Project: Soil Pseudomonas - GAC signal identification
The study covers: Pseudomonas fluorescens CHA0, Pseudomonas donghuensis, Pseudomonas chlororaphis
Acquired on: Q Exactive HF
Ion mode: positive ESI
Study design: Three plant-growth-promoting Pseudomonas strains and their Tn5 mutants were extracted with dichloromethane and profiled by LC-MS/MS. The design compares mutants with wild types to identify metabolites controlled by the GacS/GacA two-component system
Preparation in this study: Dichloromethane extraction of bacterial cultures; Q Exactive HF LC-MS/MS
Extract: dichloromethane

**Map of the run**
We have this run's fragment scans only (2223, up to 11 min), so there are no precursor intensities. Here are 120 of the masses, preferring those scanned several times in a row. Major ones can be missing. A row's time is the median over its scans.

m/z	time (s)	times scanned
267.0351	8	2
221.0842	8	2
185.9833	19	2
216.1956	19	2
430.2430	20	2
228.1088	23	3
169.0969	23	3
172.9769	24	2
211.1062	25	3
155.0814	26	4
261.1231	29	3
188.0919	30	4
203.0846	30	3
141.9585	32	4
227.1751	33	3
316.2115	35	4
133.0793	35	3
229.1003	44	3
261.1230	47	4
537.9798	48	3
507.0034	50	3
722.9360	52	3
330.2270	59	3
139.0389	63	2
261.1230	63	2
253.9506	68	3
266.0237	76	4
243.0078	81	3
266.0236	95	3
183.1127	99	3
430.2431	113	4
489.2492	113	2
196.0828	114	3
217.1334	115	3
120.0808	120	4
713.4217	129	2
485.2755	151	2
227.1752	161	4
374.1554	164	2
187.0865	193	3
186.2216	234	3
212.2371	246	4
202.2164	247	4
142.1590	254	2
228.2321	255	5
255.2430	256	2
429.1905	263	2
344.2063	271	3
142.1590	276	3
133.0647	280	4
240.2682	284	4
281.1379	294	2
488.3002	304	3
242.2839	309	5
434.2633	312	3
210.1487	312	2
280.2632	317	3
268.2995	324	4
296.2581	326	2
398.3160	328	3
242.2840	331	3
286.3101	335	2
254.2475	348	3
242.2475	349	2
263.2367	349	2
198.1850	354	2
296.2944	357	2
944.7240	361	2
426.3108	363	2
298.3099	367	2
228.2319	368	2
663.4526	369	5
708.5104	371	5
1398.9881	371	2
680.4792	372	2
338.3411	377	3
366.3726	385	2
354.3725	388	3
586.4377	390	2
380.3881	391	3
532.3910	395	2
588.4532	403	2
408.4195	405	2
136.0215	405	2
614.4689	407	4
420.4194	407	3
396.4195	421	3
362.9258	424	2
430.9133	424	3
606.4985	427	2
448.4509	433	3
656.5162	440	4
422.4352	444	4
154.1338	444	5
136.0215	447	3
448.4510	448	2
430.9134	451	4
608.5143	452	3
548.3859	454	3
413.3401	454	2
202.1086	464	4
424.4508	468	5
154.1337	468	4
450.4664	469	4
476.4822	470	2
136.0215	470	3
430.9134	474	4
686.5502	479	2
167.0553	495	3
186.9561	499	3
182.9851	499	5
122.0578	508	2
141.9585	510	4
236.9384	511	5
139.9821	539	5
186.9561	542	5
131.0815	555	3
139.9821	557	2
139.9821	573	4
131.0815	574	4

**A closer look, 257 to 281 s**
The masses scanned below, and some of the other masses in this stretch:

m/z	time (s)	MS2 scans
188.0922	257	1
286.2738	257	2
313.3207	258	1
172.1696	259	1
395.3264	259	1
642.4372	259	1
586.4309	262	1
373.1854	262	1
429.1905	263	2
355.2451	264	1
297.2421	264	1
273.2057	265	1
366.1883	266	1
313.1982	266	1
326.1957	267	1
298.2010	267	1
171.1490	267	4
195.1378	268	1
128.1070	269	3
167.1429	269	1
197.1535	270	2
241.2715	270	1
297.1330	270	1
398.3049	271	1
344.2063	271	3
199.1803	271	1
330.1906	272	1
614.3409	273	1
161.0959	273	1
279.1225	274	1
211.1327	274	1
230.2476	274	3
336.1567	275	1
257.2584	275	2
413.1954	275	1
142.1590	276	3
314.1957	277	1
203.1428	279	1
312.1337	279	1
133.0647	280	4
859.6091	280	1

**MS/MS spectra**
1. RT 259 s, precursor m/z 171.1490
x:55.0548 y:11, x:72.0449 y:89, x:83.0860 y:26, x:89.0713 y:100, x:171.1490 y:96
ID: C9H19N2O+; most likely C9H18N2O as [M+H]+. No structure assigned.
Possible structures for C9H18N2O [M+H]+ (probability):
- 3-Cyclohexyl-1,1-dimethylurea, CN(C)C(=O)NC1CCCCC1: 0.28
- none of these: 0.72
Annotated peaks:
- m/z 171.1490 C9H19N2O+ precursor
- m/z 89.0713 C3H9N2O+ (loss of C6H10)
- m/z 83.0860 C6H11+ (loss of C3H8N2O)
- m/z 72.0449 C3H6NO+ (loss of C6H13N)
- m/z 55.0548 C4H7+

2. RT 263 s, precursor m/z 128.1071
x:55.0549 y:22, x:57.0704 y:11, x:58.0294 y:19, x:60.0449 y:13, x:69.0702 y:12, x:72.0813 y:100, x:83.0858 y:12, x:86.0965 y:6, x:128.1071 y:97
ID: The ion is C7H14NO+.
Annotated peaks:
- m/z 128.1071 C7H14NO+ precursor
- m/z 86.0965 C5H12N+ (loss of C2H2O)
- m/z 83.0858 C6H11+ (loss of CH3NO)
- m/z 72.0813 C4H10N+ (loss of C3H4O)
- m/z 69.0702 C5H9+ (loss of C2H5NO)
- m/z 60.0449 C2H6NO+ (loss of C5H8)
- m/z 58.0294 C2H4NO+ (loss of C5H10)
- m/z 57.0704 C4H9+ (loss of C3H5NO)
- m/z 55.0549 C4H7+ (loss of C3H7NO)

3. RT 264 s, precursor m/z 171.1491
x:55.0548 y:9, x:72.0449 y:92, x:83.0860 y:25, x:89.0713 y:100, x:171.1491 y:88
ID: C9H19N2O+; most likely C9H18N2O as [M+H]+. No structure assigned.
Possible structures for C9H18N2O [M+H]+ (probability):
- 3-Cyclohexyl-1,1-dimethylurea, CN(C)C(=O)NC1CCCCC1: 0.28
- none of these: 0.72
Annotated peaks:
- m/z 171.1491 C9H19N2O+ precursor
- m/z 89.0713 C3H9N2O+ (loss of C6H10)
- m/z 83.0860 C6H11+ (loss of C3H8N2O)
- m/z 72.0449 C3H6NO+ (loss of C6H13N)
- m/z 55.0548 C4H7+

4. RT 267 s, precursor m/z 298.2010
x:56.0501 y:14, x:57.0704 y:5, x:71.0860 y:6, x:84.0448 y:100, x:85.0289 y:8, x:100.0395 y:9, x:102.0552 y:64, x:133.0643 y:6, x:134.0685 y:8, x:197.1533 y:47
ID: [M+H]+ of C16H27NO4; a weak lead is 3-oxo-C12 homoserine lactone, CCCCCCCCCC(=O)CC(=O)NC1CCOC1=O or something close to it.
Possible structures for C16H27NO4 [M+H]+ (probability):
- 3-oxo-C12 homoserine lactone, CCCCCCCCCC(=O)CC(=O)NC1CCOC1=O: 0.22
- CCCCCCCCCC(=O)CC(=O)NC1CCC(=O)O1 (in silico): 0.08
- none of these: 0.70
Annotated peaks:
- m/z 197.1533 C12H21O2+
- m/z 133.0643 C9H9O+
- m/z 102.0552 C4H8NO2+
- m/z 100.0395 C4H6NO2+
- m/z 85.0289 C4H5O2+
- m/z 84.0448 C4H6NO+
- m/z 71.0860 C5H11+
- m/z 57.0704 C4H9+
- m/z 56.0501 C3H6N+

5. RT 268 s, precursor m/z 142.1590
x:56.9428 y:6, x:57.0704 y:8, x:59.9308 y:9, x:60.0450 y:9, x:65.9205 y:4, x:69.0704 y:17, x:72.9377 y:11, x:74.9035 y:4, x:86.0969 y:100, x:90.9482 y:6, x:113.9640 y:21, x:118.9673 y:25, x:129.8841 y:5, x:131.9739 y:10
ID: The ion is C9H20N+.
Annotated peaks:
- m/z 86.0969 C5H12N+ (loss of C4H8)
- m/z 69.0704 C5H9+ (loss of C4H11N)
- m/z 57.0704 C4H9+ (loss of C5H11N)

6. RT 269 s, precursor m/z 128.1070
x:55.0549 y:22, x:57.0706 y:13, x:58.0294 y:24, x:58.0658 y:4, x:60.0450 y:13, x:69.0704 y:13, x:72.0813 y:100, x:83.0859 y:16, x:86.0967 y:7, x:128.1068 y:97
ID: The ion is C7H14NO+.
Annotated peaks:
- m/z 128.1068 C7H14NO+ precursor
- m/z 86.0967 C5H12N+ (loss of C2H2O)
- m/z 83.0859 C6H11+ (loss of CH3NO)
- m/z 72.0813 C4H10N+ (loss of C3H4O)
- m/z 69.0704 C5H9+ (loss of C2H5NO)
- m/z 60.0450 C2H6NO+ (loss of C5H8)
- m/z 58.0658 C3H8N+ (loss of C4H6O)
- m/z 58.0294 C2H4NO+ (loss of C5H10)
- m/z 57.0706 C4H9+ (loss of C3H5NO)
- m/z 55.0549 C4H7+ (loss of C3H7NO)

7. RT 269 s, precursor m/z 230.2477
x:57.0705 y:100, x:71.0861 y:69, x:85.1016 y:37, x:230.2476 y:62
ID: The ion is C14H32NO+.
Annotated peaks:
- m/z 230.2476 C14H32NO+ precursor
- m/z 85.1016 C6H13+
- m/z 71.0861 C5H11+
- m/z 57.0705 C4H9+

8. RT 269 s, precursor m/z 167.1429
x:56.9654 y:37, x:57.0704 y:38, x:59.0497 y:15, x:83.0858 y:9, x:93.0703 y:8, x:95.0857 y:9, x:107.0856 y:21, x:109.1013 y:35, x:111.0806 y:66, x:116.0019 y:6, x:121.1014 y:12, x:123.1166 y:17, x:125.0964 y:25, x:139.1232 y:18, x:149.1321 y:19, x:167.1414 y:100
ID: Precursor loses H2O to 149.1321, C3H6 to 125.0964, C2H6O to 121.1014, C4H8 to 111.0806. Low-mass fragments fit 139.1232 C8H15N2+, 125.0964 C8H13O+, 123.1166 C9H15+, 121.1014 C9H13+, 111.0806 C7H11O+, 109.1013 C8H13+, 107.0856 C8H11+, 95.0857 C7H11+, 93.0703 C7H9+, 83.0858 C6H11+.

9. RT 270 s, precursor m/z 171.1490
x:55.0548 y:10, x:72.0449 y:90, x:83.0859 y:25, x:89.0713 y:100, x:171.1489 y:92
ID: C9H19N2O+; most likely C9H18N2O as [M+H]+. No structure assigned.
Possible structures for C9H18N2O [M+H]+ (probability):
- 3-Cyclohexyl-1,1-dimethylurea, CN(C)C(=O)NC1CCCCC1: 0.28
- none of these: 0.72
Annotated peaks:
- m/z 171.1489 C9H19N2O+ precursor
- m/z 89.0713 C3H9N2O+ (loss of C6H10)
- m/z 83.0859 C6H11+ (loss of C3H8N2O)
- m/z 72.0449 C3H6NO+ (loss of C6H13N)
- m/z 55.0548 C4H7+

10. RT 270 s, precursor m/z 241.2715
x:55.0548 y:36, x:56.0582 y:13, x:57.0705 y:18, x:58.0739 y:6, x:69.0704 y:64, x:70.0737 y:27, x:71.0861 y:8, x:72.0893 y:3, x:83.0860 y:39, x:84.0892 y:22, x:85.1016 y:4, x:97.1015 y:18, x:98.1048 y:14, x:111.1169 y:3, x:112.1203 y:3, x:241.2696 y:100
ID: The ion is C16H34N+. The selected precursor is its M+1 isotope peak.

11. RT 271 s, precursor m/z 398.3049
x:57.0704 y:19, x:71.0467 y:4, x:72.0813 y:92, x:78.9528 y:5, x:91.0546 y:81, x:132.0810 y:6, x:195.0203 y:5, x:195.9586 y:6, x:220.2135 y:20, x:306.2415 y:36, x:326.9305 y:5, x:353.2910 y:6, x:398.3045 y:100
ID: [M]+ of C26H40NO2; a weak lead is CC(C)CC(C)(C)c1ccc(OCCOCC[N+](C)(C)Cc2ccccc2)cc1 or something close to it.
Possible structures for C26H40NO2 [M]+ (probability):
- CC(C)CC(C)(C)c1ccc(OCCOCC[N+](C)(C)Cc2ccccc2)cc1: 0.34
- CC(CC(C)(C)C)c1ccc(OCCOCC[N+](C)(C)Cc2ccccc2)cc1: 0.11
- CC(C)(C)C(C)(C)c1ccc(OCCOCC[N+](C)(C)Cc2ccccc2)cc1: 0.11
- none of these: 0.44
Annotated peaks:
- m/z 398.3045 C26H40NO2+ precursor
- m/z 132.0810 C9H10N+
- m/z 91.0546 C7H7+
- m/z 72.0813 C4H10N+
- m/z 57.0704 C4H9+

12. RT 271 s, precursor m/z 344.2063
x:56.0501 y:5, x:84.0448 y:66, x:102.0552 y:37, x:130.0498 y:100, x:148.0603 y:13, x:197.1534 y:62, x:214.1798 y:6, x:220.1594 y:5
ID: C17H30NO6+; most likely C17H29NO6 as [M+H]+. No structure assigned. Class: Carboxylic acids and derivatives.
Possible structures for C17H29NO6 [M+H]+ (probability):
- CCCCCCCCCC(=O)CC(=O)NC(CCC(=O)O)C(=O)O (in silico): 0.19
- 2-(2-oxododecanoylamino)pentanedioic acid, CCCCCCCCCCC(=O)C(=O)NC(CCC(=O)O)C(=O)O: 0.05
- none of these: 0.76
Annotated peaks:
- m/z 214.1798 C12H24NO2+
- m/z 197.1534 C12H21O2+
- m/z 148.0603 C5H10NO4+
- m/z 130.0498 C5H8NO3+
- m/z 102.0552 C4H8NO2+
- m/z 84.0448 C4H6NO+
- m/z 56.0501 C3H6N+

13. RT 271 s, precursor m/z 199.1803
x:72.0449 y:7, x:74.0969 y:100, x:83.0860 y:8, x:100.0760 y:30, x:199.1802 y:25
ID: C11H23N2O+; most likely C11H22N2O as [M+H]+. No structure assigned. Class: Organic carbonic acids and derivatives.
Possible structures for C11H22N2O [M+H]+ (probability):
- 3-cyclohexyl-1,1-diethylurea, CCN(CC)C(=O)NC1CCCCC1: 0.20
- none of these: 0.80
Annotated peaks:
- m/z 199.1802 C11H23N2O+ precursor
- m/z 100.0760 C5H10NO+ (loss of C6H13N)
- m/z 83.0860 C6H11+
- m/z 74.0969 C4H12N+
- m/z 72.0449 C3H6NO+

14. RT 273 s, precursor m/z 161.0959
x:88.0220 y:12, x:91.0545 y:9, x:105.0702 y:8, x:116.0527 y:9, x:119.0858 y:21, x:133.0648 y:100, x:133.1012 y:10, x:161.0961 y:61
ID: The ion is C11H13O+.
Annotated peaks:
- m/z 161.0961 C11H13O+ precursor
- m/z 133.1012 C10H13+ (loss of CO)
- m/z 133.0648 C9H9O+ (loss of C2H4)
- m/z 119.0858 C9H11+ (loss of C2H2O)
- m/z 105.0702 C8H9+ (loss of C3H4O)
- m/z 91.0545 C7H7+ (loss of C4H6O)

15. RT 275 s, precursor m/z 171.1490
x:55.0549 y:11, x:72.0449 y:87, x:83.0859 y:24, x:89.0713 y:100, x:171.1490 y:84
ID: C9H19N2O+; most likely C9H18N2O as [M+H]+. No structure assigned.
Possible structures for C9H18N2O [M+H]+ (probability):
- 3-Cyclohexyl-1,1-dimethylurea, CN(C)C(=O)NC1CCCCC1: 0.28
- none of these: 0.72
Annotated peaks:
- m/z 171.1490 C9H19N2O+ precursor
- m/z 89.0713 C3H9N2O+ (loss of C6H10)
- m/z 83.0859 C6H11+ (loss of C3H8N2O)
- m/z 72.0449 C3H6NO+ (loss of C6H13N)
- m/z 55.0549 C4H7+

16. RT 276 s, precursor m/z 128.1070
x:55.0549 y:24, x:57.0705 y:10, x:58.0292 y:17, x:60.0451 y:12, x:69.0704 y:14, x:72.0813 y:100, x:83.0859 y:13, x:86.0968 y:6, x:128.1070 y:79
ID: The ion is C7H14NO+.
Annotated peaks:
- m/z 128.1070 C7H14NO+ precursor
- m/z 86.0968 C5H12N+ (loss of C2H2O)
- m/z 83.0859 C6H11+ (loss of CH3NO)
- m/z 72.0813 C4H10N+ (loss of C3H4O)
- m/z 69.0704 C5H9+ (loss of C2H5NO)
- m/z 60.0451 C2H6NO+ (loss of C5H8)
- m/z 58.0292 C2H4NO+ (loss of C5H10)
- m/z 57.0705 C4H9+ (loss of C3H5NO)
- m/z 55.0549 C4H7+ (loss of C3H7NO)

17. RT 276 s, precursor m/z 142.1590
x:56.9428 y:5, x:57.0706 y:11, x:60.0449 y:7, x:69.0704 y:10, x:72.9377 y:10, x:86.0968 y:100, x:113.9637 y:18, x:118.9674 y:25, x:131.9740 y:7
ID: The ion is C9H20N+.
Annotated peaks:
- m/z 86.0968 C5H12N+ (loss of C4H8)
- m/z 69.0704 C5H9+ (loss of C4H11N)
- m/z 57.0706 C4H9+ (loss of C5H11N)

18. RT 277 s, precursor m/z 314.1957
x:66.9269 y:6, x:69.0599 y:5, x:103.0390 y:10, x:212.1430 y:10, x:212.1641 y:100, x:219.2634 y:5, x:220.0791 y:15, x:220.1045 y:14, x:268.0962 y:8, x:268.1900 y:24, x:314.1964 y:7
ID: Tentative composition C16H28NO5+.
Annotated peaks:
- m/z 314.1964 C16H28NO5+ precursor
- m/z 268.1900 C15H26NO3+ (loss of CH2O2)
- m/z 212.1641 C12H22NO2+
- m/z 212.1430 C15H18N+
- m/z 103.0390 C4H7O3+

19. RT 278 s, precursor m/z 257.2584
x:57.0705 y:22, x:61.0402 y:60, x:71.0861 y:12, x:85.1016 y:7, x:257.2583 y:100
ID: C15H33N2O+; most likely C15H32N2O as [M+H]+. No structure assigned.
Possible structures for C15H32N2O [M+H]+ (probability):
- tetradecylurea, CCCCCCCCCCCCCCNC(N)=O: 0.10
- 12-methyltridecylurea, CC(C)CCCCCCCCCCCNC(N)=O: 0.07
- N-methyl-N-tetradecylnitrous amide, CCCCCCCCCCCCCCN(C)N=O: 0.07
- none of these: 0.76
Annotated peaks:
- m/z 257.2583 C15H33N2O+ precursor
- m/z 85.1016 C6H13+
- m/z 71.0861 C5H11+
- m/z 57.0705 C4H9+

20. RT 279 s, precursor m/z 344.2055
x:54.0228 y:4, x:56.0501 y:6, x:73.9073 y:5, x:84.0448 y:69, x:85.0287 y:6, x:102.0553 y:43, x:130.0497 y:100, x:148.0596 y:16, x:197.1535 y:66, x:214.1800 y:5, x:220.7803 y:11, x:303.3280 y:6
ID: C17H30NO6+; most likely C17H29NO6 as [M+H]+. No structure assigned. Class: Carboxylic acids and derivatives.
Possible structures for C17H29NO6 [M+H]+ (probability):
- CCCCCCCCCC(=O)CC(=O)NC(CCC(=O)O)C(=O)O (in silico): 0.19
- 2-(2-oxododecanoylamino)pentanedioic acid, CCCCCCCCCCC(=O)C(=O)NC(CCC(=O)O)C(=O)O: 0.05
- none of these: 0.76
Annotated peaks:
- m/z 214.1800 C12H24NO2+
- m/z 197.1535 C12H21O2+
- m/z 148.0596 C5H10NO4+
- m/z 130.0497 C5H8NO3+
- m/z 102.0553 C4H8NO2+
- m/z 85.0287 C4H5O2+
- m/z 84.0448 C4H6NO+
- m/z 56.0501 C3H6N+

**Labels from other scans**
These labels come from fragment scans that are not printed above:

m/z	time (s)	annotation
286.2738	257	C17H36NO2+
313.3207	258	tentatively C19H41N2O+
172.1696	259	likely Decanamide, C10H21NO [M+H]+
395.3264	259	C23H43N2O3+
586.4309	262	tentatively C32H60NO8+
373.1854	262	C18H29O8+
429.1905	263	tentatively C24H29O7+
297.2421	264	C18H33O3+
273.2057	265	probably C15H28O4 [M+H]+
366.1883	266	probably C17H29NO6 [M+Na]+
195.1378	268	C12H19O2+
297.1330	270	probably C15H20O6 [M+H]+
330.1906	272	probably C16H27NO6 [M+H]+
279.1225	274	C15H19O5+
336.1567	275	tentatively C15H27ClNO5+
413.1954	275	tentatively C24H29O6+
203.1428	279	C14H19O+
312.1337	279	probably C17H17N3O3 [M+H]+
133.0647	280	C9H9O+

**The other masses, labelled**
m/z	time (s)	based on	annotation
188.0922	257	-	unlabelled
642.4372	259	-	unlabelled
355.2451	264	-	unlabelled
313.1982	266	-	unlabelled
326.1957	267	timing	probably [M+H-H2O]+ of the molecule that gives 344.2063 (C17H29NO6)
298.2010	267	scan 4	tentatively 3-oxo-C12 homoserine lactone or an isomer, C16H27NO4 [M+H]+
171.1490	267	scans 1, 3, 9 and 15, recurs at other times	probably C9H18N2O [M+H]+ (perhaps background, or a peak's tail)
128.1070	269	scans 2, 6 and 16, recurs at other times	C7H14NO+ (perhaps background, or a peak's tail)
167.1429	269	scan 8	unlabelled
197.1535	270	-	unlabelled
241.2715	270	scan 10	perhaps an isotope peak of C16H34N+
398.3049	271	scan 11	tentatively CC(C)CC(C)(C)c1ccc(OCCOCC[N+](C)(C)Cc2ccccc2)cc1 or an isomer, C26H40NO2 [M]+, usually a lab contaminant
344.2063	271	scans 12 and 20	probably C17H29NO6 [M+H]+
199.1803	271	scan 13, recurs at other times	probably C11H22N2O [M+H]+ (perhaps background, or a peak's tail)
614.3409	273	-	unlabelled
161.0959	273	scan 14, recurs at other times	C11H13O+ (perhaps background, or a peak's tail)
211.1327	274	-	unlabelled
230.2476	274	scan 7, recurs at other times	C14H32NO+ (perhaps background, or a peak's tail)
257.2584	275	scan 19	probably C15H32N2O [M+H]+
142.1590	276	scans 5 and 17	C9H20N+
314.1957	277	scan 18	tentatively C16H28NO5+
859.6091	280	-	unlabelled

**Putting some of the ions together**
- At 271 s, 2 masses probably come from one molecule, C17H29NO6: 344.2063 [M+H]+ and 326.1957 [M+H-H2O]+.